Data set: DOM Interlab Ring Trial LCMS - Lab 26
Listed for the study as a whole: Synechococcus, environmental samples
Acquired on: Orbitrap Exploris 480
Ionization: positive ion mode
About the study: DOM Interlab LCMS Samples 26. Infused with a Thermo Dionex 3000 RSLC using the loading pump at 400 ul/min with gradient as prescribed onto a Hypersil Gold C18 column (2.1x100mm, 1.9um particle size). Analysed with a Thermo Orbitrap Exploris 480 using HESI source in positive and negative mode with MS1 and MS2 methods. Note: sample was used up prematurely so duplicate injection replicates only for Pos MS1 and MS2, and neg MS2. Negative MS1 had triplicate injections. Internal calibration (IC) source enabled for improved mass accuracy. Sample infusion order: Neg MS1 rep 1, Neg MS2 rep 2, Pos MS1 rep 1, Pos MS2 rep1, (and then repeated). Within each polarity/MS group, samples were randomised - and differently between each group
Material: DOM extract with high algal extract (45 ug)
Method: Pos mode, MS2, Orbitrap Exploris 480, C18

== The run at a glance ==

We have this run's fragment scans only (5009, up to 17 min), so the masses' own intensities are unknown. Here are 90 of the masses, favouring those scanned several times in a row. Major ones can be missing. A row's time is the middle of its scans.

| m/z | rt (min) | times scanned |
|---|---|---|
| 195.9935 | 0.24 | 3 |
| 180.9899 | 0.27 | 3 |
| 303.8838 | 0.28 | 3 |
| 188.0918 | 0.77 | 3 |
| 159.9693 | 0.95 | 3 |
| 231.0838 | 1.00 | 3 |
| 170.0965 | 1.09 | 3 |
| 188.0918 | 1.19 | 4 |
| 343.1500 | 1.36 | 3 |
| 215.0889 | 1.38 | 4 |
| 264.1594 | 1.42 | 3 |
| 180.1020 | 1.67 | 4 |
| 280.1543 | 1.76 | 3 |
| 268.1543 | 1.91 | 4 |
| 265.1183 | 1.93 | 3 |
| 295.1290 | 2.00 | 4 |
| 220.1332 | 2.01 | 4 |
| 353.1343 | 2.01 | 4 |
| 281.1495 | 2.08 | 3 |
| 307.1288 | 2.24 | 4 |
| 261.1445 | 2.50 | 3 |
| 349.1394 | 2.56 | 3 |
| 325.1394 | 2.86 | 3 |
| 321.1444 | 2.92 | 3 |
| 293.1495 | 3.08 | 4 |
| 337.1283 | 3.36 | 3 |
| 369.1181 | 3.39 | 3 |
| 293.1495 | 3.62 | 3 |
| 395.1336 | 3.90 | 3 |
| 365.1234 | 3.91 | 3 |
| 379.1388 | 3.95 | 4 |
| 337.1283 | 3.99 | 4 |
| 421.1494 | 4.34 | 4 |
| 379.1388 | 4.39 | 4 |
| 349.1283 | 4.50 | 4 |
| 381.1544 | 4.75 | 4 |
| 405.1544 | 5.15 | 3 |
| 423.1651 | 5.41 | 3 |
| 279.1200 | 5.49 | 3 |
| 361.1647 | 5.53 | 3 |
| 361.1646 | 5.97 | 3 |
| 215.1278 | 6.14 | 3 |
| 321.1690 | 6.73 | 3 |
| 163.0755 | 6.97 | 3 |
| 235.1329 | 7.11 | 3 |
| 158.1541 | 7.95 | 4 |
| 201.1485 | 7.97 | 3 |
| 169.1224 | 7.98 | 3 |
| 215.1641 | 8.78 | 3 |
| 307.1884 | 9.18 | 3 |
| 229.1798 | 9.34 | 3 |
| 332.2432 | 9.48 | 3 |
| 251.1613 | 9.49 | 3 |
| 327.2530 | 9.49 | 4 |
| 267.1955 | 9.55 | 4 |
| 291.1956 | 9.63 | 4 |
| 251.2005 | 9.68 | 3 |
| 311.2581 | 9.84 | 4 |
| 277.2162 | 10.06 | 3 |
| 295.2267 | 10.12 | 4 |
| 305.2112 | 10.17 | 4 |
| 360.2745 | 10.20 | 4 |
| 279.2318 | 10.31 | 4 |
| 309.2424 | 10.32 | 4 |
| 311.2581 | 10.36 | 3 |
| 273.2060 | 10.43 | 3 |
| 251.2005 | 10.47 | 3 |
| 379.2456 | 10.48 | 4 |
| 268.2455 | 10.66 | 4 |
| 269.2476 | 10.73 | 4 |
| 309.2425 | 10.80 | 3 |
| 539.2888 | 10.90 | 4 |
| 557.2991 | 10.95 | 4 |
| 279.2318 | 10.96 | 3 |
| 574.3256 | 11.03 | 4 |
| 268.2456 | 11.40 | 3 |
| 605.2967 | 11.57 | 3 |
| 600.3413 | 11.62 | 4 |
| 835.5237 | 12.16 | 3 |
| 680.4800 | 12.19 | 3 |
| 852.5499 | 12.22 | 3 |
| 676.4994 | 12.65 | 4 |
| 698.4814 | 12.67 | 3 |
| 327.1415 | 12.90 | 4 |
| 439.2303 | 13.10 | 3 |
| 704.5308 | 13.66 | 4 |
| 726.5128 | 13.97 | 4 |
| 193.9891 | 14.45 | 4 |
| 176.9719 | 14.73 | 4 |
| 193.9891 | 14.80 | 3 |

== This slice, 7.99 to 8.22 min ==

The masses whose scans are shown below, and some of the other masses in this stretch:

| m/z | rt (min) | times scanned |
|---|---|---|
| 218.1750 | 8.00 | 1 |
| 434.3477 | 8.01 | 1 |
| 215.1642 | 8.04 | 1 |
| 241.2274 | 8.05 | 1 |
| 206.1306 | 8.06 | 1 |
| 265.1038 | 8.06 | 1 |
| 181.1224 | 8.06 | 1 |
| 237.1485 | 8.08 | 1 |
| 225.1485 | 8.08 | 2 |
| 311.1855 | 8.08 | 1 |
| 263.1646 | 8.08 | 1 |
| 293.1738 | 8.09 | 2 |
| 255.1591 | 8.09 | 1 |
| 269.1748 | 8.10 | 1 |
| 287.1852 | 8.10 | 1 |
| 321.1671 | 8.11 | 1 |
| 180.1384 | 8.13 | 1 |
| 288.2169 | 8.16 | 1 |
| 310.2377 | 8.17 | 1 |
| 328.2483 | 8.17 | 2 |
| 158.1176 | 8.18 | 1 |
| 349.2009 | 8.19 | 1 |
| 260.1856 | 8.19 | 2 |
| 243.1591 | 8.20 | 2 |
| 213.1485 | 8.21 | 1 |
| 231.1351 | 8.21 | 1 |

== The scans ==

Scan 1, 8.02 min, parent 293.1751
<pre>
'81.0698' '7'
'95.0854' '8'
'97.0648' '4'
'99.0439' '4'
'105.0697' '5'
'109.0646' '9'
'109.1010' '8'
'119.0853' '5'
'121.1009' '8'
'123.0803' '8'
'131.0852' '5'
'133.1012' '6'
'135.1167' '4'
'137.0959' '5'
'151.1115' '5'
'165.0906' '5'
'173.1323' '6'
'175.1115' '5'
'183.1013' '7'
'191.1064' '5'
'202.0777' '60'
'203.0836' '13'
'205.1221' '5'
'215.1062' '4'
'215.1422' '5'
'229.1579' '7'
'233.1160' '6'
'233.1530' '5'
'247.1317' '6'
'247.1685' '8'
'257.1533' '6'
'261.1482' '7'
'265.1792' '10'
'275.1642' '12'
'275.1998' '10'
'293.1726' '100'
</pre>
Mass differences fit H2O to 275.1642, CO to 265.1792, CH2O2 to 247.1685, CH2O2 + H2O to 229.1579. Low-mass fragments fit 173.1323 C13H17+, 151.1115 C10H15O+, 137.0959 C9H13O+, 135.1167 C10H15+, 133.1012 C10H13+, 131.0852 C10H11+, 119.0853 C9H11+, 109.1010 C8H13+, 109.0646 C7H9O+, 105.0697 C8H9+, 99.0439 C5H7O2+, 97.0648 C6H9O+, 95.0854 C7H11+, 81.0698 C6H9+.

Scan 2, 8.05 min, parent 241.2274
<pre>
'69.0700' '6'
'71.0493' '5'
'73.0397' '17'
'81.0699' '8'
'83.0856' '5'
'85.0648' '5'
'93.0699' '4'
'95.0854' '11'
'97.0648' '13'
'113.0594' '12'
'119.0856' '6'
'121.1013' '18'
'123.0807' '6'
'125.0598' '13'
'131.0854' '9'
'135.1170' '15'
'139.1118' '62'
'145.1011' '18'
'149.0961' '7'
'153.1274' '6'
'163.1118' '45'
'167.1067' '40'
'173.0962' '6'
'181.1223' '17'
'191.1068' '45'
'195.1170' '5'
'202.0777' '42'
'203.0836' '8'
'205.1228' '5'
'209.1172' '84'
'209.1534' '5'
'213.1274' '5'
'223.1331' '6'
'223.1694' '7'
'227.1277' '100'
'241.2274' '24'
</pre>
Ion formula C14H29N2O+; adduct and structure open. This scan alone may not settle the call. Some main peaks are unassigned, so the spectrum may be mixed.

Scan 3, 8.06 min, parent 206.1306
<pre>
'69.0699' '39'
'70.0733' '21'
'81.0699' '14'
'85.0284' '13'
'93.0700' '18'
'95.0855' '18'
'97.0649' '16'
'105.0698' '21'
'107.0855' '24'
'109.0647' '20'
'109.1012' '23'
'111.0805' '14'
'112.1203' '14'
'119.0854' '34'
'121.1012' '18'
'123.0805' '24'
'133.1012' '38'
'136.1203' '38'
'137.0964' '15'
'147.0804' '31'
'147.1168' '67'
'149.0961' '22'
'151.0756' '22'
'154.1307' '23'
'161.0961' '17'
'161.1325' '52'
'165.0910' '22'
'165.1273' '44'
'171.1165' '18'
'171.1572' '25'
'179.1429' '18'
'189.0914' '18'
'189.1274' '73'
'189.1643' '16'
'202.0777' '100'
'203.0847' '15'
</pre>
Low-mass fragments fit 165.1273 C11H17O+, 165.0910 C10H13O2+, 161.1325 C12H17+, 151.0756 C9H11O2+, 149.0961 C10H13O+, 147.1168 C11H15+, 137.0964 C9H13O+, 133.1012 C10H13+, 119.0854 C9H11+, 111.0805 C7H11O+, 109.1012 C8H13+, 109.0647 C7H9O+, 107.0855 C8H11+, 105.0698 C8H9+, 97.0649 C6H9O+, 95.0855 C7H11+, 93.0700 C7H9+, 81.0699 C6H9+, 69.0699 C5H9+.

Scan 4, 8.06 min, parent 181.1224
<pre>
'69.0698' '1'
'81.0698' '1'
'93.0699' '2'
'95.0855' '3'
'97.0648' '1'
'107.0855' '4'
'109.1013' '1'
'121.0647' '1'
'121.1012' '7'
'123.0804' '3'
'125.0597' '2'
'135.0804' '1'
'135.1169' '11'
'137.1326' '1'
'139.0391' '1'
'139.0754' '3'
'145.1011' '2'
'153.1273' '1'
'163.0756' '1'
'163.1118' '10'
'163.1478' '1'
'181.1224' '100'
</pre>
[M+H]+, C11H16O2, CC1(C)CCCC2(C)OC(=O)C=C12, Dihydroactinidiolide [level 2].
Peak formulas, by exact mass:
69.0698 C5H9+
81.0698 C6H9+
93.0699 C7H9+ (loss of C4H8O2)
95.0855 C7H11+ (loss of C4H6O2)
107.0855 C8H11+ (loss of C3H6O2)
109.1013 C8H13+ (loss of C3H4O2)
125.0597 C7H9O2+ (loss of C4H8)
135.1169 C10H15+ (loss of CH2O2)
137.1326 C10H17+ (loss of CO2)
139.0754 C8H11O2+ (loss of C3H6)
145.1011 C11H13+ (loss of 2 H2O)
153.1273 C10H17O+ (loss of CO)
163.1118 C11H15O+ (loss of H2O)
181.1224 C11H17O2+ (precursor)

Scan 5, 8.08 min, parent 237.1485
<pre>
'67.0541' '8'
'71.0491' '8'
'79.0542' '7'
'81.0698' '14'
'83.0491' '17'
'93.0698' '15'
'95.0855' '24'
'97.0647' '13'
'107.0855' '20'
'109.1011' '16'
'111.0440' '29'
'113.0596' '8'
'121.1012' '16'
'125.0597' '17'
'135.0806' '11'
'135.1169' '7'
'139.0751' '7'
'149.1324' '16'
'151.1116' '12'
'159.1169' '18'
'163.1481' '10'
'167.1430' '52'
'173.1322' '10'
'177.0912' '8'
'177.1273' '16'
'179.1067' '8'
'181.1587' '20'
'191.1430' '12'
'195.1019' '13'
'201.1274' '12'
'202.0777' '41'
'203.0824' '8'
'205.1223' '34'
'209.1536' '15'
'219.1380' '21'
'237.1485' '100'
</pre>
Ion formula C14H21O3+; adduct and structure open. (p = 1.00).
Peak formulas, by exact mass:
67.0541 C5H7+
71.0491 C4H7O+
79.0542 C6H7+
81.0698 C6H9+
83.0491 C5H7O+
93.0698 C7H9+
95.0855 C7H11+
97.0647 C6H9O+
107.0855 C8H11+
109.1011 C8H13+
111.0440 C6H7O2+
113.0596 C6H9O2+
125.0597 C7H9O2+
135.0806 C9H11O+
135.1169 C10H15+
139.0751 C8H11O2+ (loss of C6H10O)
149.1324 C11H17+ (loss of C3H4O3)
151.1116 C10H15O+ (loss of C4H6O2)
159.1169 C12H15+ (loss of C2H6O3)
163.1481 C12H19+ (loss of C2H2O3)
167.1430 C11H19O+ (loss of C3H2O2)
173.1322 C13H17+ (loss of CH2O2 + H2O)
177.0912 C11H13O2+ (loss of C3H8O)
177.1273 C12H17O+ (loss of C2H4O2)
179.1067 C11H15O2+ (loss of C3H6O)
181.1587 C12H21O+ (loss of C2O2)
191.1430 C13H19O+ (loss of CH2O2)
195.1019 C11H15O3+ (loss of C3H6)
201.1274 C14H17O+ (loss of 2 H2O)
205.1223 C13H17O2+ (loss of CH4O)
209.1536 C13H21O2+ (loss of CO)
219.1380 C14H19O2+ (loss of H2O)
237.1485 C14H21O3+ (precursor)

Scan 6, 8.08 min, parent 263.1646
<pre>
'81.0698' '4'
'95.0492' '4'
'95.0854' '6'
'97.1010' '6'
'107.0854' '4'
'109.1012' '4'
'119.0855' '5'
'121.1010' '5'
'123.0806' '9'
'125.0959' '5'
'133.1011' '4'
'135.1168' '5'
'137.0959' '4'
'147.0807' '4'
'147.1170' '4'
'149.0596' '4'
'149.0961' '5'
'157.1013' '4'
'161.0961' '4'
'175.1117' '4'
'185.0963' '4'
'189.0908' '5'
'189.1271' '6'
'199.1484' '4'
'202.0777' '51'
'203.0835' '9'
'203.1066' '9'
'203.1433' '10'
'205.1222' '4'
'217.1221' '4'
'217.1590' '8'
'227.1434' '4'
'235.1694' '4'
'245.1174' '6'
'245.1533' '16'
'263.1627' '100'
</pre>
Likely formula C16H22O3 ([M+H]+, ion C16H23O3+). (p = 0.86).
Peak formulas, by exact mass:
81.0698 C6H9+
95.0492 C6H7O+
95.0854 C7H11+
97.1010 C7H13+
107.0854 C8H11+
109.1012 C8H13+
119.0855 C9H11+
125.0959 C8H13O+
133.1011 C10H13+
135.1168 C10H15+
137.0959 C9H13O+
147.0807 C10H11O+
147.1170 C11H15+
149.0596 C9H9O2+
149.0961 C10H13O+
157.1013 C12H13+
161.0961 C11H13O+
175.1117 C12H15O+ (loss of C4H8O2)
185.0963 C13H13O+
189.0908 C12H13O2+ (loss of C4H10O)
189.1271 C13H17O+ (loss of C3H6O2)
199.1484 C15H19+ (loss of CH2O2 + H2O)
203.1066 C13H15O2+ (loss of C3H8O)
203.1433 C14H19O+ (loss of C2H4O2)
205.1222 C13H17O2+ (loss of C3H6O)
217.1221 C14H17O2+ (loss of C2H6O)
217.1590 C15H21O+ (loss of CH2O2)
227.1434 C16H19O+ (loss of 2 H2O)
235.1694 C15H23O2+ (loss of CO)
245.1533 C16H21O2+ (loss of H2O)
263.1627 C16H23O3+ (precursor)

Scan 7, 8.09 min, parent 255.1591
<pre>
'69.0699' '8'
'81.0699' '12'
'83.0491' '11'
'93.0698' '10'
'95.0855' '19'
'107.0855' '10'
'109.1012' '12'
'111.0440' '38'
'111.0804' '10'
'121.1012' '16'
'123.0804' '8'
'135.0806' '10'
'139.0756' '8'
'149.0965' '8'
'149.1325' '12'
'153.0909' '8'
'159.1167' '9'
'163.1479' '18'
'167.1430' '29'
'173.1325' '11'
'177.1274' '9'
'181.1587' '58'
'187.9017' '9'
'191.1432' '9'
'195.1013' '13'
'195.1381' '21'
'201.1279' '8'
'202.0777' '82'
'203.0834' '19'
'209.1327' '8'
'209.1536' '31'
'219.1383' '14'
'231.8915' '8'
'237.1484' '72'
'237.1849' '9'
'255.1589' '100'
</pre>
Likely formula C14H22O4 ([M+H]+, ion C14H23O4+). (p = 0.83).
Peak formulas, by exact mass:
69.0699 C5H9+
81.0699 C6H9+
83.0491 C5H7O+
93.0698 C7H9+
95.0855 C7H11+
107.0855 C8H11+
109.1012 C8H13+
111.0440 C6H7O2+
111.0804 C7H11O+
135.0806 C9H11O+
139.0756 C8H11O2+
149.0965 C10H13O+
149.1325 C11H17+
153.0909 C9H13O2+
159.1167 C12H15+
163.1479 C12H19+ (loss of C2H4O4)
167.1430 C11H19O+ (loss of C3H4O3)
173.1325 C13H17+
177.1274 C12H17O+ (loss of C2H6O3)
181.1587 C12H21O+ (loss of C2H2O3)
191.1432 C13H19O+ (loss of CH2O2 + H2O)
195.1013 C11H15O3+ (loss of C3H8O)
195.1381 C12H19O2+ (loss of C2H4O2)
201.1279 C14H17O+ (loss of 3 H2O)
209.1536 C13H21O2+ (loss of CH2O2)
219.1383 C14H19O2+ (loss of 2 H2O)
237.1484 C14H21O3+ (loss of H2O)
255.1589 C14H23O4+ (precursor)

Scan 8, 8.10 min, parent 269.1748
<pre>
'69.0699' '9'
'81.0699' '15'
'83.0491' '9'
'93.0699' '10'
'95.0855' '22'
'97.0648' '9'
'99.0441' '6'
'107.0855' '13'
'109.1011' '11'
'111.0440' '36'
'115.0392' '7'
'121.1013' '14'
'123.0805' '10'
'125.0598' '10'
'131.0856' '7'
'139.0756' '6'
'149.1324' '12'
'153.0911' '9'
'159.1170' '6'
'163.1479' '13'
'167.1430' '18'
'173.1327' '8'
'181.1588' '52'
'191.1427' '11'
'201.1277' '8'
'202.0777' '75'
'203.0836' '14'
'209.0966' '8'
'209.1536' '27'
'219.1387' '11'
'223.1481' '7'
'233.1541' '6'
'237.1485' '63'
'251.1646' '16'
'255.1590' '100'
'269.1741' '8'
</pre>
Ion formula C15H25O4+; adduct and structure open. (p = 1.00).
Peak formulas, by exact mass:
69.0699 C5H9+
81.0699 C6H9+
83.0491 C5H7O+
93.0699 C7H9+
95.0855 C7H11+
97.0648 C6H9O+
99.0441 C5H7O2+
107.0855 C8H11+
109.1011 C8H13+
111.0440 C6H7O2+
115.0392 C5H7O3+
125.0598 C7H9O2+
131.0856 C10H11+
139.0756 C8H11O2+
149.1324 C11H17+
153.0911 C9H13O2+
159.1170 C12H15+
163.1479 C12H19+
167.1430 C11H19O+
173.1327 C13H17+
181.1588 C12H21O+ (loss of C3H4O3)
191.1427 C13H19O+ (loss of C2H6O3)
201.1277 C14H17O+
209.1536 C13H21O2+ (loss of C2H4O2)
219.1387 C14H19O2+
233.1541 C15H21O2+ (loss of 2 H2O)
237.1485 C14H21O3+ (loss of CH4O)
251.1646 C15H23O3+ (loss of H2O)
255.1590 C14H23O4+ (loss of CH2)
269.1741 C15H25O4+ (precursor)

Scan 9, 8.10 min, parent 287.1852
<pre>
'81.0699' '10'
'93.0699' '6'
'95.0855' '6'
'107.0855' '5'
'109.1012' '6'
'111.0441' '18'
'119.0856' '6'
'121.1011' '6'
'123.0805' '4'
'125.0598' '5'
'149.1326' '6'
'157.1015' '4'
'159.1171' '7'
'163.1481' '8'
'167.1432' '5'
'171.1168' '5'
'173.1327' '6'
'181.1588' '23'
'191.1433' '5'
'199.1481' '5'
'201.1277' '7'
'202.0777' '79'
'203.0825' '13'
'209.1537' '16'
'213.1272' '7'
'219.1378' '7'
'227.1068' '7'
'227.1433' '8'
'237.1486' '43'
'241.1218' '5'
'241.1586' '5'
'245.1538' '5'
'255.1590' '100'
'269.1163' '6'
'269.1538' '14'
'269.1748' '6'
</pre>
Likely formula C15H26O5 ([M+H]+, ion C15H27O5+). (p = 0.94).
Peak formulas, by exact mass:
81.0699 C6H9+
93.0699 C7H9+
95.0855 C7H11+
107.0855 C8H11+
109.1012 C8H13+
111.0441 C6H7O2+
119.0856 C9H11+
125.0598 C7H9O2+
149.1326 C11H17+
157.1015 C12H13+
159.1171 C12H15+
163.1481 C12H19+
167.1432 C11H19O+
171.1168 C13H15+
173.1327 C13H17+
181.1588 C12H21O+
191.1433 C13H19O+
201.1277 C14H17O+
209.1537 C13H21O2+ (loss of C2H6O3)
219.1378 C14H19O2+
237.1486 C14H21O3+
255.1590 C14H23O4+ (loss of CH4O)
269.1748 C15H25O4+ (loss of H2O)
Structure candidates for C15H26O5 [M+H]+, most likely first:
6% COC(=O)CCC(=O)CCCCCCCCCC(=O)O (in silico)
4% 4-oxopentadecanedioic acid, O=C(O)CCCCCCCCCCC(=O)CCC(=O)O
90% other

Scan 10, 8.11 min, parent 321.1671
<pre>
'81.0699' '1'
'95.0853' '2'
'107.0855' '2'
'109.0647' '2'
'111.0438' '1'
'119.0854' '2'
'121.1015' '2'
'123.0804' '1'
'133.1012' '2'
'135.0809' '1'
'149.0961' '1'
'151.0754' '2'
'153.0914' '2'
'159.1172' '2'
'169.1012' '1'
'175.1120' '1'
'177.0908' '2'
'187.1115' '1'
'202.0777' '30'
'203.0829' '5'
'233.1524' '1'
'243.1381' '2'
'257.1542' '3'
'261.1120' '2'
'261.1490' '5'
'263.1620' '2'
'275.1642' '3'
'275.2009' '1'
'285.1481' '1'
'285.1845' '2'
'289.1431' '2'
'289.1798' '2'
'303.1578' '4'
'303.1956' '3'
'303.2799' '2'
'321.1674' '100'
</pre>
Ion formula C16H26NaO5+; adduct and structure open. Another ion of the same compound would help confirm this.

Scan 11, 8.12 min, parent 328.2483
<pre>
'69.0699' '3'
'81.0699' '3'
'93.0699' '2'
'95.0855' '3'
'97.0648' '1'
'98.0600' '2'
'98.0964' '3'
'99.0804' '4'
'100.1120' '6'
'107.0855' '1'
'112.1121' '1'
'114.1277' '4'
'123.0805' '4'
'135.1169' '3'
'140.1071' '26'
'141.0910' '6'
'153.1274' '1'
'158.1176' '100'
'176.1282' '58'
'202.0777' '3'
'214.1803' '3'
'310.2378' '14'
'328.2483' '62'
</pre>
C18H33NO4, [M+H]+: CC(C)CC1NC(=O)CCCCCCCC(C)OC(=O)CC1O or an isomer (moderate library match).
Peak formulas, by exact mass:
107.0855 C8H11+
112.1121 C7H14N+
135.1169 C10H15+
140.1071 C8H14NO+
158.1176 C8H16NO2+
176.1282 C8H18NO3+
310.2378 C18H32NO3+ (loss of H2O)
328.2483 C18H34NO4+ (precursor)

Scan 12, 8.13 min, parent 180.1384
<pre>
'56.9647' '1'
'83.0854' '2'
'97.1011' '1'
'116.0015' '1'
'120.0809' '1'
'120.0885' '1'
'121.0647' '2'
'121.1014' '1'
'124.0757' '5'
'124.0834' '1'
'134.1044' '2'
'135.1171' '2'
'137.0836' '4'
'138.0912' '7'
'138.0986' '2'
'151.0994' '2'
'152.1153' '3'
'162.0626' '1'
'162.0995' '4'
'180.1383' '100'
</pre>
Ion formula C11H18NO+; adduct and structure open. (p = 0.98).
Peak formulas, by exact mass:
83.0854 C6H11+ (loss of C5H7NO)
97.1011 C7H13+ (loss of C4H5NO)
120.0809 C8H10N+ (loss of C3H8O)
121.0647 C8H9O+ (loss of C3H9N)
124.0757 C7H10NO+ (loss of C4H8)
135.1171 C10H15+ (loss of CH3NO)
137.0836 C8H11NO+•
138.0912 C8H12NO+ (loss of C3H6)
151.0994 C9H13NO+•
180.1383 C11H18NO+ (precursor)

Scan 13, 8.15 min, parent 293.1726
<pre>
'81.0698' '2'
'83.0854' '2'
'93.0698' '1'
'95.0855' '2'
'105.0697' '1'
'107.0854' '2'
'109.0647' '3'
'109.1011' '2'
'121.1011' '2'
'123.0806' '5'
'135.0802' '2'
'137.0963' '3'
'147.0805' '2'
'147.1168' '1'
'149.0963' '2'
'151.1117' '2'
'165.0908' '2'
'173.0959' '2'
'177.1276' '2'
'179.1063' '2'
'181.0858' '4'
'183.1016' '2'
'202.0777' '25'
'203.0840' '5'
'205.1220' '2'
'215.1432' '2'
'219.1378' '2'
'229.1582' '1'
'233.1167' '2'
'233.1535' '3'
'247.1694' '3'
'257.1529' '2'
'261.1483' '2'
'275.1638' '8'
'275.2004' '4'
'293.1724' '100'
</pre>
Best ion formula, uncertain: C15H26NaO4+. Another ion of the same compound would help confirm this.

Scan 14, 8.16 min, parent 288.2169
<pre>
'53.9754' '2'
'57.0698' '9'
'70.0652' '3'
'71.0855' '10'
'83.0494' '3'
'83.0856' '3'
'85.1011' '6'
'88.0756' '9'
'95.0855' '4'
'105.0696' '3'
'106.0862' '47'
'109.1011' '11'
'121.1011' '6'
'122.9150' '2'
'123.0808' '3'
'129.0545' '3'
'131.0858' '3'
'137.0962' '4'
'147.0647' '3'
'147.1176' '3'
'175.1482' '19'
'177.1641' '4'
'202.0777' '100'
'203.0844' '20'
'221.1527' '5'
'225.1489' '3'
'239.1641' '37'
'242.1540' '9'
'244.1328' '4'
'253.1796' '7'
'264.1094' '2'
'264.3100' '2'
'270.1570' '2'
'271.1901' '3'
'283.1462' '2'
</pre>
Best ion formula, uncertain: C15H30NO4+. (p = 0.81).
Peak formulas, by exact mass:
57.0698 C4H9+
71.0855 C5H11+
85.1011 C6H13+
88.0756 C4H10NO+
106.0862 C4H12NO2+
109.1011 C8H13+
175.1482 C13H19+
177.1641 C13H21+
221.1527 C14H21O2+
239.1641 C14H23O3+
253.1796 C15H25O3+ (loss of H2O + NH3)

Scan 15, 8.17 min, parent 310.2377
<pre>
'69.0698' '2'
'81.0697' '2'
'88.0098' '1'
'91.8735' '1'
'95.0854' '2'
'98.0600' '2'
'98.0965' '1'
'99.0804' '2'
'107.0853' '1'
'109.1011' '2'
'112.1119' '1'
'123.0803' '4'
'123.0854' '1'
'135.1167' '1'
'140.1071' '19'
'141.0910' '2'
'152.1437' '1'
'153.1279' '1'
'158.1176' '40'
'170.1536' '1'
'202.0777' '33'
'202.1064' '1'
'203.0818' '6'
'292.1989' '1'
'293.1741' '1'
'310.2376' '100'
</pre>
Comes out with scan 11, and together they fit one molecule, C18H33NO4, as [M+H]+ there and [M+H-H2O]+ here. That would make the ion C18H32NO3+.
Peak formulas, by exact mass:
69.0698 C5H9+
81.0697 C6H9+
95.0854 C7H11+
98.0600 C5H8NO+
99.0804 C6H11O+
109.1011 C8H13+
140.1071 C8H14NO+
141.0910 C8H13O2+
158.1176 C8H16NO2+
310.2376 C18H32NO3+ (precursor)

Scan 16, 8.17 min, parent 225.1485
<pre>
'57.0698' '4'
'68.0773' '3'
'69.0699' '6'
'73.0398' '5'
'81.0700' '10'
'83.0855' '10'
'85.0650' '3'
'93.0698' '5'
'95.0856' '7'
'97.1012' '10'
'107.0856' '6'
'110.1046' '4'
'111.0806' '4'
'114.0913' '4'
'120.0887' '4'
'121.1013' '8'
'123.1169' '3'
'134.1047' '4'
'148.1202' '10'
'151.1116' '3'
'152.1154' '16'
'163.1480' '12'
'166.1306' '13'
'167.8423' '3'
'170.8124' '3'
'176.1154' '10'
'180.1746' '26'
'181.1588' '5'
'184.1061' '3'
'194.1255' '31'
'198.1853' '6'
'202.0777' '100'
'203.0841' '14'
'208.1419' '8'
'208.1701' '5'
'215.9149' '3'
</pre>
Ion formula C13H21O3+; adduct and structure open. This scan alone may not settle the call. Some main peaks are unassigned, so the spectrum may be mixed.

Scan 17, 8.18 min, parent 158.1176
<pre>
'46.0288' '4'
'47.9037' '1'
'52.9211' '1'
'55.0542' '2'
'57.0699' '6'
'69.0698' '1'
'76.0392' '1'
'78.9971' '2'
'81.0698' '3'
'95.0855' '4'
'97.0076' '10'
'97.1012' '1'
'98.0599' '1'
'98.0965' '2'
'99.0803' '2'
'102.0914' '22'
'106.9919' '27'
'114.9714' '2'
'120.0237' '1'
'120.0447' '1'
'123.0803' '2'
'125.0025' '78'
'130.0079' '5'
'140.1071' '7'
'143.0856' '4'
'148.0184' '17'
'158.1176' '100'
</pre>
Best ion formula, uncertain: C8H16NO2+. This spectrum alone may not be enough to confirm it.

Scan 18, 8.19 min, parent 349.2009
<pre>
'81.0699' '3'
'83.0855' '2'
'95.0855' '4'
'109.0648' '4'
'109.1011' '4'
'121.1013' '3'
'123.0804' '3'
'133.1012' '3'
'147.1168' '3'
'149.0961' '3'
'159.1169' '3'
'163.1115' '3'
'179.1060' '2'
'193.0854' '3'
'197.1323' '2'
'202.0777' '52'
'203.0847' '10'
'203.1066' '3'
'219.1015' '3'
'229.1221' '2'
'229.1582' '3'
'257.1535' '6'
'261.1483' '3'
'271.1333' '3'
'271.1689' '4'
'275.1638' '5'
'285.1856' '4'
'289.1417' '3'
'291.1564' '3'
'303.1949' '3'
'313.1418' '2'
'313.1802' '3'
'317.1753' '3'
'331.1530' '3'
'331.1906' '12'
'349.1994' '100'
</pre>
Likely formula C20H28O5 ([M+H]+, ion C20H29O5+).

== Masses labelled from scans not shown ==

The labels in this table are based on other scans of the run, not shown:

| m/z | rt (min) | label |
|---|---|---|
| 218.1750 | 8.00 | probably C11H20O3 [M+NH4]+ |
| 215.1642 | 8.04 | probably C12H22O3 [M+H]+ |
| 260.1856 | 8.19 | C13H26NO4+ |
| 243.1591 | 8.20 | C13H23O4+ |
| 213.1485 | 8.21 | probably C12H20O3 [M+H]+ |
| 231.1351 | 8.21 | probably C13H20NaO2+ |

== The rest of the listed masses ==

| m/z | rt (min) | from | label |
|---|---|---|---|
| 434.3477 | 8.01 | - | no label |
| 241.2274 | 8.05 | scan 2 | probably C14H29N2O+ (the spectrum may be mixed) |
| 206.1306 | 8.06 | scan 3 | no label |
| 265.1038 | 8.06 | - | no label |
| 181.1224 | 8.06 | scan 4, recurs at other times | putatively Dihydroactinidiolide, C11H16O2 [M+H]+ (perhaps background, or a peak's tail) |
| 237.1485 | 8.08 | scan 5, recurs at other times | C14H21O3+ (perhaps background, or a peak's tail) |
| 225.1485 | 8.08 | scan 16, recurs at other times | probably C13H21O3+ (the spectrum may be mixed) (perhaps background, or a peak's tail) |
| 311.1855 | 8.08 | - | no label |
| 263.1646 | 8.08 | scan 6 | probably C16H22O3 [M+H]+ |
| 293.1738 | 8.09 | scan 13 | tentatively C15H26NaO4+ |
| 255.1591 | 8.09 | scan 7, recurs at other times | probably C14H22O4 [M+H]+ (perhaps background, or a peak's tail) |
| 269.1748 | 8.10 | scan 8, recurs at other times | C15H25O4+ (perhaps background, or a peak's tail) |
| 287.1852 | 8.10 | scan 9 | probably C15H26O5 [M+H]+ |
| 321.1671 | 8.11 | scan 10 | probably C16H26NaO5+ |
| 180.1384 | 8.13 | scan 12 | C11H18NO+ |
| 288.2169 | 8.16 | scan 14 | tentatively C15H30NO4+ |
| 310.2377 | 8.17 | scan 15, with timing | probably [M+H-H2O]+ of the molecule that gives 328.2483 (tentatively CC(C)CC1NC(=O)CCCCCCCC(C)OC(=O)CC1O or an isomer) |
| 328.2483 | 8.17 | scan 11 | tentatively CC(C)CC1NC(=O)CCCCCCCC(C)OC(=O)CC1O or an isomer, C18H33NO4 [M+H]+ |
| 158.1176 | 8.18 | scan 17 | tentatively C8H16NO2+ |
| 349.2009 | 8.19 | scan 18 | probably C20H28O5 [M+H]+ |

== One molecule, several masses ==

- At 8.17 min, 2 masses probably come from one molecule, tentatively CC(C)CC1NC(=O)CCCCCCCC(C)OC(=O)CC1O or an isomer (C18H33NO4): 328.2483 [M+H]+ and 310.2377 [M+H-H2O]+.